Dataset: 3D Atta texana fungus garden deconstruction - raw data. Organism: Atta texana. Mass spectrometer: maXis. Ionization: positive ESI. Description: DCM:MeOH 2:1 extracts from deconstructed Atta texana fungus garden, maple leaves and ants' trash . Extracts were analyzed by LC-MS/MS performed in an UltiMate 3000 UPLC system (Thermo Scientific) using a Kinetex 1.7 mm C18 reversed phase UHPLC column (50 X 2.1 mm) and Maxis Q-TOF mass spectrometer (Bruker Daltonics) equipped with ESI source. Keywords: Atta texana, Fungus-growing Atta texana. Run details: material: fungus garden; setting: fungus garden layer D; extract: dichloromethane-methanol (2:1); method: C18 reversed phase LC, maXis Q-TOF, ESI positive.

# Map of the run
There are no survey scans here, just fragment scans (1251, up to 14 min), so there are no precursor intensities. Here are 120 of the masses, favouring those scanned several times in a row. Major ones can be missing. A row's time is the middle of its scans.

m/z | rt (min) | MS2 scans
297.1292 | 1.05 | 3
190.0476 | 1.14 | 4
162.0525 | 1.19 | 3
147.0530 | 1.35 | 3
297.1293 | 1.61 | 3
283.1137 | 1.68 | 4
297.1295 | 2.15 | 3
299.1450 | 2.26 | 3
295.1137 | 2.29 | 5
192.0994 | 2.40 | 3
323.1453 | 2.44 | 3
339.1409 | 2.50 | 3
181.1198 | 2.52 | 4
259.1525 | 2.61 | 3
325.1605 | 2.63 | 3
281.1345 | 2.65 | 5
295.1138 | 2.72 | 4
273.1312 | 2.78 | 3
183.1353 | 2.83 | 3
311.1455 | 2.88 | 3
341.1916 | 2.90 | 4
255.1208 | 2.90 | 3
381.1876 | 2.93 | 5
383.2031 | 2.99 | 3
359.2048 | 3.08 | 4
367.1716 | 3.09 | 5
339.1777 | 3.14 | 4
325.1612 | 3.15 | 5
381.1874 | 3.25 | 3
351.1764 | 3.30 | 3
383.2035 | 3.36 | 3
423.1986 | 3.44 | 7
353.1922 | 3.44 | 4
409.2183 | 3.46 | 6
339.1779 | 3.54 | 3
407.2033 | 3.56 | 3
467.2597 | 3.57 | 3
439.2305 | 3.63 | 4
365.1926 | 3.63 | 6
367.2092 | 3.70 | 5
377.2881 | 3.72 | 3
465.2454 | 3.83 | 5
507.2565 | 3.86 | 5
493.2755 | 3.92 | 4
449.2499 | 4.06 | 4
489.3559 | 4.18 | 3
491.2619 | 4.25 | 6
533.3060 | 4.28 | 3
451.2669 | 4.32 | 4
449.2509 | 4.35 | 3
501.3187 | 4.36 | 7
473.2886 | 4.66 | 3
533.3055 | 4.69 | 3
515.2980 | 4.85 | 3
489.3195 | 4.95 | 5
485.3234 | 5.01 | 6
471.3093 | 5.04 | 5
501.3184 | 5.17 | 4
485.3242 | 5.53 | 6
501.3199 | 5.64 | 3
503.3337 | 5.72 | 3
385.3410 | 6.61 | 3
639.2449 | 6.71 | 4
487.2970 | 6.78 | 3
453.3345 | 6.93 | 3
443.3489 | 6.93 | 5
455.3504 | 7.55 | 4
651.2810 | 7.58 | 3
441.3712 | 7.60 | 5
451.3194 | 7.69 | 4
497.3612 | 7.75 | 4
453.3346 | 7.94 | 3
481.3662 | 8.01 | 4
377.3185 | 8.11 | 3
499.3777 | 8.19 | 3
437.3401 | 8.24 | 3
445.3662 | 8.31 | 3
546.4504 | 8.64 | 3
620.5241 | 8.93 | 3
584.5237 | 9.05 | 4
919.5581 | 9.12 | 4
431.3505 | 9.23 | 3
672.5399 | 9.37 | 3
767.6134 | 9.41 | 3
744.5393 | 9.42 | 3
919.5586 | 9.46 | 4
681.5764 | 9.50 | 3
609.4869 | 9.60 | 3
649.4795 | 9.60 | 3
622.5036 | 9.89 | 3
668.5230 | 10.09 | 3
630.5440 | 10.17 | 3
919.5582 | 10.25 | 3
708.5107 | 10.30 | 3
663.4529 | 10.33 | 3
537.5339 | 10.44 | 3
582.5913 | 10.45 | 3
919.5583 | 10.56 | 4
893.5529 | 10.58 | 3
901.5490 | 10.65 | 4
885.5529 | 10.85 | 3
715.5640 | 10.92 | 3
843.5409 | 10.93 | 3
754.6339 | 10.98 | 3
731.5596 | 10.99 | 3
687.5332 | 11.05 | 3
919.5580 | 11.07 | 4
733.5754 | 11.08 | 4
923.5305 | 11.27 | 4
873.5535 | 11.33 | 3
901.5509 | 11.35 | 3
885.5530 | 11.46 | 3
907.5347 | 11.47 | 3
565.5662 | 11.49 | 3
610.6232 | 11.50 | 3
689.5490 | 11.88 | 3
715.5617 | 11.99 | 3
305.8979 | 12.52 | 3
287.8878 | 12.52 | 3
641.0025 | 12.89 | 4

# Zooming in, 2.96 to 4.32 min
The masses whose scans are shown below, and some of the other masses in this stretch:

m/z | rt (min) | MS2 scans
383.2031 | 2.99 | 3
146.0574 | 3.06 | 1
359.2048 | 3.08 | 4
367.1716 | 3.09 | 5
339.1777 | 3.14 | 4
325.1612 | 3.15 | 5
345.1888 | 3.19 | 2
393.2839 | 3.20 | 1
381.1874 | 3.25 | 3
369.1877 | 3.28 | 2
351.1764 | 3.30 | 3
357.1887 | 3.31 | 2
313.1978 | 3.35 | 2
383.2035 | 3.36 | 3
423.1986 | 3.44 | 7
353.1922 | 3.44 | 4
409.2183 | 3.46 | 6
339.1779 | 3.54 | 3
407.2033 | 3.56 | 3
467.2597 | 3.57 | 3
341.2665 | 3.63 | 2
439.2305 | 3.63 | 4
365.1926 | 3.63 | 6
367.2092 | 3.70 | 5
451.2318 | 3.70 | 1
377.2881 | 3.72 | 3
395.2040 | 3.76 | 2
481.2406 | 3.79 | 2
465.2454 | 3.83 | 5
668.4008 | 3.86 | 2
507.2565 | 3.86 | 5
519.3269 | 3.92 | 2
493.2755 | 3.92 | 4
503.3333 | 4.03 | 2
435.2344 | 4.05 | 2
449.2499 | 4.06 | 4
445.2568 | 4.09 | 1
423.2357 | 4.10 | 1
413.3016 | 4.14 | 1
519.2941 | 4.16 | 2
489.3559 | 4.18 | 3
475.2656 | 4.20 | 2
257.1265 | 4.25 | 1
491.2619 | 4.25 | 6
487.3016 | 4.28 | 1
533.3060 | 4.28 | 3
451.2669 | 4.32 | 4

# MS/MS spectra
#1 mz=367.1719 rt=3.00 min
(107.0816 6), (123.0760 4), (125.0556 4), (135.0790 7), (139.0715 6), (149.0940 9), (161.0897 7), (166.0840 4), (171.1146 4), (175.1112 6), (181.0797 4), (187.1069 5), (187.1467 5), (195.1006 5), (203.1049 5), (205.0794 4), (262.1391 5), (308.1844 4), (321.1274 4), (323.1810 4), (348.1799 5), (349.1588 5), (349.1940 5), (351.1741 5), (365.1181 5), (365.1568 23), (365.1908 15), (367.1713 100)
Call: Tentative composition C17H28NaO7+. This scan alone may not settle the call.

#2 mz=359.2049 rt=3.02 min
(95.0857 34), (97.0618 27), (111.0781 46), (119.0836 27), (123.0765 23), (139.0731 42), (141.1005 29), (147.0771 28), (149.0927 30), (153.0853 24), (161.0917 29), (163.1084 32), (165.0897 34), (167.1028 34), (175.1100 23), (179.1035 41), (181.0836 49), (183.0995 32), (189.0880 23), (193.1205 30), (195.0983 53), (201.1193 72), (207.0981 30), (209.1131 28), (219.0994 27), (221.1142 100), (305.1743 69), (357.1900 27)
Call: Tentative composition C18H31O7+. This scan alone may not settle the call. Much of the strong signal is not assigned to this ion.

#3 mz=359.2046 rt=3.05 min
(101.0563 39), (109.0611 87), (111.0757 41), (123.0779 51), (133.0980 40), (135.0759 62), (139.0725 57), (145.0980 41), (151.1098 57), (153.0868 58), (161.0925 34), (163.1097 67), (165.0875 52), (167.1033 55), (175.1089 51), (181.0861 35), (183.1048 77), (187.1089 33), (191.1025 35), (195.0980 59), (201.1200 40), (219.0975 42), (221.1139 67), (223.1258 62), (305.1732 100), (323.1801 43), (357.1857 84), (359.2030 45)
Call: Tentative composition C18H31O7+. This scan alone may not settle the call. Much of the strong signal is not assigned to this ion.

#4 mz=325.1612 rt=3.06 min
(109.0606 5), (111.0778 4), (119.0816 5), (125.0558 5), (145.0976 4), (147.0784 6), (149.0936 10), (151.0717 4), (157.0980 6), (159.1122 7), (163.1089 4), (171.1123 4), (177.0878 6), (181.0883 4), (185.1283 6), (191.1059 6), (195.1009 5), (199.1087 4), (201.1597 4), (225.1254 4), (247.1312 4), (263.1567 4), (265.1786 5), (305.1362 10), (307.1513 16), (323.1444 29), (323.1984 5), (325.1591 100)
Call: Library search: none. Tentative formulas, best first: C13H21N6O4+ 0.18. Losses from the precursor: H2O to 307.1513, C6H10O5 to 163.1089. Low-mass fragments fit 119.0816 C4H11N2O2+.

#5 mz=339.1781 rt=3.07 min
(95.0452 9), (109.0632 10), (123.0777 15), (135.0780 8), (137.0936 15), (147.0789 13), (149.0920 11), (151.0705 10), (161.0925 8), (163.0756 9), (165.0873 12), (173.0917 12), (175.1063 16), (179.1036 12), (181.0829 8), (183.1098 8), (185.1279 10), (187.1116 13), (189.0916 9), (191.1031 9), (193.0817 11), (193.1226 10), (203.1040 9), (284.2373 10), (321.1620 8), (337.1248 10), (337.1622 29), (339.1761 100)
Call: Tentative composition C16H28NaO6+. This scan alone may not settle the call.

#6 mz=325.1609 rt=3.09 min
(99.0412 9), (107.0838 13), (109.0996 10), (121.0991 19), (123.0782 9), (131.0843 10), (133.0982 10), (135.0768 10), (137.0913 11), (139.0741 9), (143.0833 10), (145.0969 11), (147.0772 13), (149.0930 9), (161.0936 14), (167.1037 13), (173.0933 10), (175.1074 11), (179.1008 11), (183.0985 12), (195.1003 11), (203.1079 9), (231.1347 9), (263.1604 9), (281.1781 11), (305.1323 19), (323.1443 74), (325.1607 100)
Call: Tentative composition C15H26NaO6+. This scan alone may not settle the call.

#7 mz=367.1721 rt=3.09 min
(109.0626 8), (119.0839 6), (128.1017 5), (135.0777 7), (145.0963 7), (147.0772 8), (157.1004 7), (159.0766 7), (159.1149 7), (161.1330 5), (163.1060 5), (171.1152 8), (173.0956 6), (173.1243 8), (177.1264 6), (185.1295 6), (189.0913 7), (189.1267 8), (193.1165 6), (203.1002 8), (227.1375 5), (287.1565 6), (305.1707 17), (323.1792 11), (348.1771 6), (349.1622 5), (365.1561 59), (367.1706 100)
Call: Tentative composition C17H28NaO7+.

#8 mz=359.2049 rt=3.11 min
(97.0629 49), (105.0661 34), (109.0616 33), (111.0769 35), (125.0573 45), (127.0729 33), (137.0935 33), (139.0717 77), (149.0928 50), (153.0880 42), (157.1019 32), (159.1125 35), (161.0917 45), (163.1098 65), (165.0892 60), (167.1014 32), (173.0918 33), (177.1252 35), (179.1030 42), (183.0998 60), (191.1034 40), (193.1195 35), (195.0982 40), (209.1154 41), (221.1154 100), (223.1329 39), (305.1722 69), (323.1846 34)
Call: Tentative composition C18H31O7+. This scan alone may not settle the call. Much of the strong signal is not assigned to this ion.

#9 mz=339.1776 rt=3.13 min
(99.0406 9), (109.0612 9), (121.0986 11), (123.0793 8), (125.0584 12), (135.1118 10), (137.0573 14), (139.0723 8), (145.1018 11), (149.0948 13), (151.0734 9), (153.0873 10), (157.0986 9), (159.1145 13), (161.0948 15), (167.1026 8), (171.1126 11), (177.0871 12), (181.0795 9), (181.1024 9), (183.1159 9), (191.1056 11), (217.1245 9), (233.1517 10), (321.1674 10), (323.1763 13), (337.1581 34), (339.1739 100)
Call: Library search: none. No formula scored well. Losses from the precursor: H2O to 321.1674, C6H12O6 to 159.1145.

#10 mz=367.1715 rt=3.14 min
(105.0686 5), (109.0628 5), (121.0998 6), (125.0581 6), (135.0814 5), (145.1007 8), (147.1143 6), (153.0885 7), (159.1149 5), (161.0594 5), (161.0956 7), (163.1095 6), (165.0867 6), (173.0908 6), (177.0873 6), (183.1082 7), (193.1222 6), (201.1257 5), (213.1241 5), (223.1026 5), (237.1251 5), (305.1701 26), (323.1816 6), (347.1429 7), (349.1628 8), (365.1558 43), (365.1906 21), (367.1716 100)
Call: Tentative composition C17H28NaO7+. This scan alone may not settle the call.

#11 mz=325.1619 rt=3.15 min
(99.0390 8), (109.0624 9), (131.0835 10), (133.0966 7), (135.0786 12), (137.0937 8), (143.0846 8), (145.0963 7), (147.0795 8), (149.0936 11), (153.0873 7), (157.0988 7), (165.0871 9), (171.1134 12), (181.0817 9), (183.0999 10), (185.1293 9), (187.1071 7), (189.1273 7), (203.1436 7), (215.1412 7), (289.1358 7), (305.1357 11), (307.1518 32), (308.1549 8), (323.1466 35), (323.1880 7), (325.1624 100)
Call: Tentative composition C15H26NaO6+. Estimated probability 0.89.

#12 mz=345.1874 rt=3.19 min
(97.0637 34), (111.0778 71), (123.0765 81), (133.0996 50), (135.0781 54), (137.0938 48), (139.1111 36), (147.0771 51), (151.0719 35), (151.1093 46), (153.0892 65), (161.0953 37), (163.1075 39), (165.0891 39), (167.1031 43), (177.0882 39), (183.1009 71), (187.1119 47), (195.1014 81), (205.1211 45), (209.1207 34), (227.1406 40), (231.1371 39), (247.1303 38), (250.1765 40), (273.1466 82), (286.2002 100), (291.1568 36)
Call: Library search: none. No formula scored well. Losses from the precursor: 3 H2O to 291.1568. Low-mass fragments fit 163.1075 C6H15N2O3+.

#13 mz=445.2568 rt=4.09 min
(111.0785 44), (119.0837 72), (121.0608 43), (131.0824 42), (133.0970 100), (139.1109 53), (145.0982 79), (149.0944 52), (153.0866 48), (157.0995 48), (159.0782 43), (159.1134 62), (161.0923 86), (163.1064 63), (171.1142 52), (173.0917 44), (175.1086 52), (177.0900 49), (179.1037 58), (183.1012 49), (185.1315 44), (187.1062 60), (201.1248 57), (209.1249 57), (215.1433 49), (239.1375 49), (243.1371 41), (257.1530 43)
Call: Tentative composition C26H37O6+. Much of the strong signal is not assigned to this ion.

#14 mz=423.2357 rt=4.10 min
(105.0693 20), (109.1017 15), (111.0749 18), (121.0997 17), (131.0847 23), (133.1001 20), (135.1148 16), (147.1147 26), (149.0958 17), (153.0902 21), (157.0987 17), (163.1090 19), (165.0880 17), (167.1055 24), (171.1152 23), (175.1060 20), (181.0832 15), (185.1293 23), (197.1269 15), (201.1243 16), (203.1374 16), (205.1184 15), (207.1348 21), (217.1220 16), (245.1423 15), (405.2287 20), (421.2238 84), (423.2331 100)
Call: Tentative composition C21H36NaO7+. This scan alone may not settle the call. Estimated probability 0.56.

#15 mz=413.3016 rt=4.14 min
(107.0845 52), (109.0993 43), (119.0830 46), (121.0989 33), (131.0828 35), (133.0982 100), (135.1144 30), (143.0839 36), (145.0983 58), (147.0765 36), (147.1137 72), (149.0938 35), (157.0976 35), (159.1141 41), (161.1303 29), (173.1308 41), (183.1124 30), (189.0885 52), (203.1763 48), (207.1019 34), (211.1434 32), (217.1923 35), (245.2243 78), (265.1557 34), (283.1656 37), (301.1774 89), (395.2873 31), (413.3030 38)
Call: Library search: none. Tentative formulas, best first: C25H42NaO3+ 0.50. Low-mass fragments fit 147.0765 C5H11N2O3+.

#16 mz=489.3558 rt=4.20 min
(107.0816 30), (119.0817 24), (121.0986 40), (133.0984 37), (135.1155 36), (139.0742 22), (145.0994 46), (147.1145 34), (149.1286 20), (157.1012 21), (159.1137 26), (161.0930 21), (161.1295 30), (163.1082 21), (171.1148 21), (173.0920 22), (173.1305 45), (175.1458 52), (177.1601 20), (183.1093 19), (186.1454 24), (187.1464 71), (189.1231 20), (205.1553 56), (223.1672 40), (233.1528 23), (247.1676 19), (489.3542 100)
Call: The ion is C30H49O5+. This scan alone may not settle the call. Much of the strong signal is not assigned to this ion.

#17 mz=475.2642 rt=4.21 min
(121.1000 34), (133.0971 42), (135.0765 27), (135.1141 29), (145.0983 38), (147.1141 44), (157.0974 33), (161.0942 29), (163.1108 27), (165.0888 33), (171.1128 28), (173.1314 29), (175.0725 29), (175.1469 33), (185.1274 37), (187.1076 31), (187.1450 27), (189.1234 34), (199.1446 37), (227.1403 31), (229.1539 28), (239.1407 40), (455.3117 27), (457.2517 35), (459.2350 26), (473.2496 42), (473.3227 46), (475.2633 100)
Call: Tentative composition C25H40NaO7+. This scan alone may not settle the call.

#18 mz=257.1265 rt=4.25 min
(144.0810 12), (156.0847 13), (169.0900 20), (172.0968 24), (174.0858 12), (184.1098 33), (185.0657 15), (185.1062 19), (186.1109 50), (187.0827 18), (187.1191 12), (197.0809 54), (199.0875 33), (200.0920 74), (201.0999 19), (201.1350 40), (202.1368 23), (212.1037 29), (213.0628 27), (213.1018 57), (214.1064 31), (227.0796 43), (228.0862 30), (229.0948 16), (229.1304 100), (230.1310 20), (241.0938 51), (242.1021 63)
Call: The ion is C15H17N2O2+. This scan alone may not settle the call. Much of the strong signal is not assigned to this ion.

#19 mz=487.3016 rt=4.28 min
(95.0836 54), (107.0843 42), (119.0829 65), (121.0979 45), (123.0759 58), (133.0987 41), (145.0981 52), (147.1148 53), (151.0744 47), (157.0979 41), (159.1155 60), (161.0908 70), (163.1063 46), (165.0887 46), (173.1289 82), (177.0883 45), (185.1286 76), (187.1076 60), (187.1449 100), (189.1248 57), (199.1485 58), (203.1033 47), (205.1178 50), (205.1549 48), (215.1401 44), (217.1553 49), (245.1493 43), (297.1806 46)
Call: Tentative composition C27H44NaO6+. Estimated probability 0.52.

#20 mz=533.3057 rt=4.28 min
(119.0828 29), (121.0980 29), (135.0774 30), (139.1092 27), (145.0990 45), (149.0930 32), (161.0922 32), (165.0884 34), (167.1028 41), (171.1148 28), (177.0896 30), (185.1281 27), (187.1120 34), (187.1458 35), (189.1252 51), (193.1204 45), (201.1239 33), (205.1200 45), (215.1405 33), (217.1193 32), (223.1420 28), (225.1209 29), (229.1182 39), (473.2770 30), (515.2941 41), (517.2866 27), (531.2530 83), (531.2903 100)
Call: Tentative composition C28H46NaO8+. This scan alone may not settle the call.

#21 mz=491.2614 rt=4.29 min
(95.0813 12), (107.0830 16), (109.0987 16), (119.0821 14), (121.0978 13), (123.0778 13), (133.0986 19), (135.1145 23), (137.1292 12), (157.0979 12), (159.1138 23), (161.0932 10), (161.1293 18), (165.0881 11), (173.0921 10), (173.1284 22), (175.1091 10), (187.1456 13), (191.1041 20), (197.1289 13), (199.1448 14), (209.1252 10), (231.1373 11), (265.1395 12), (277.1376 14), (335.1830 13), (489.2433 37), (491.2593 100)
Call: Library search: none. No formula scored well. Low-mass fragments fit 173.1284 C8H17N2O2+, 173.0921 C7H13N2O3+.

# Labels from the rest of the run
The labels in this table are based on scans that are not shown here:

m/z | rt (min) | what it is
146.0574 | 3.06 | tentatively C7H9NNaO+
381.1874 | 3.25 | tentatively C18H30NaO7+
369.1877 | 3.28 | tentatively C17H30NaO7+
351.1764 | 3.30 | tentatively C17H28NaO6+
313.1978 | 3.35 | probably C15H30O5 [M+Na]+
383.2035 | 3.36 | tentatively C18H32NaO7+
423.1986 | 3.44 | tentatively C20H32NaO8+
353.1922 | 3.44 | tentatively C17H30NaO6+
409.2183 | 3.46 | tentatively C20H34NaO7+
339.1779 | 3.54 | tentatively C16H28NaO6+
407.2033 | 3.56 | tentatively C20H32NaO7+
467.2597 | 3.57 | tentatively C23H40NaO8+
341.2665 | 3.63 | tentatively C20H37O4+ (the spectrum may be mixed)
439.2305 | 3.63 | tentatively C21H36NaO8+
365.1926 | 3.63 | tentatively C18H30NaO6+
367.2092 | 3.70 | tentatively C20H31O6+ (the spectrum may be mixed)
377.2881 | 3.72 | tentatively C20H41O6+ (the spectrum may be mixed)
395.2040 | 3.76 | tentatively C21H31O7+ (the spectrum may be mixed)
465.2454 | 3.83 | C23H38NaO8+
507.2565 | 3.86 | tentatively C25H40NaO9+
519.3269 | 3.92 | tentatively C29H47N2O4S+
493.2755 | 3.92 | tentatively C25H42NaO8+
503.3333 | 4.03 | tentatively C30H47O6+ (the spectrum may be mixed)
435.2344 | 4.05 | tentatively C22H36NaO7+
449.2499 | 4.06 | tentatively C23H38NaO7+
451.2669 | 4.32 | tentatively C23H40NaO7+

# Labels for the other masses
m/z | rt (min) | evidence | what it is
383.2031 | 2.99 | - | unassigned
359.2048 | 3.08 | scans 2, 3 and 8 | tentatively C18H31O7+ (the spectrum may be mixed)
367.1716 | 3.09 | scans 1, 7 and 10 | tentatively C17H28NaO7+
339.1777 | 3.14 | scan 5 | tentatively C16H28NaO6+
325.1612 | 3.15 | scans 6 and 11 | tentatively C15H26NaO6+
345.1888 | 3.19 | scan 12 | unassigned
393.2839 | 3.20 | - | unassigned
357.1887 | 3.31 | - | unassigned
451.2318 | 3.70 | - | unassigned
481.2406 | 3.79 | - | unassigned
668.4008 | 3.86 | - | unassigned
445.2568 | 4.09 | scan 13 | tentatively C26H37O6+ (the spectrum may be mixed)
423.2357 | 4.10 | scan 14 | tentatively C21H36NaO7+
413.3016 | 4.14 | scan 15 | unassigned
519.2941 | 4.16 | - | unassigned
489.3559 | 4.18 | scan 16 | probably C30H49O5+ (the spectrum may be mixed)
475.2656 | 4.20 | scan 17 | tentatively C25H40NaO7+
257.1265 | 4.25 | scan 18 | probably C15H17N2O2+ (the spectrum may be mixed)
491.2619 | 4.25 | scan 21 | unassigned
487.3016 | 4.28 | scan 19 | tentatively C27H44NaO6+
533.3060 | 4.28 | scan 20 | tentatively C28H46NaO8+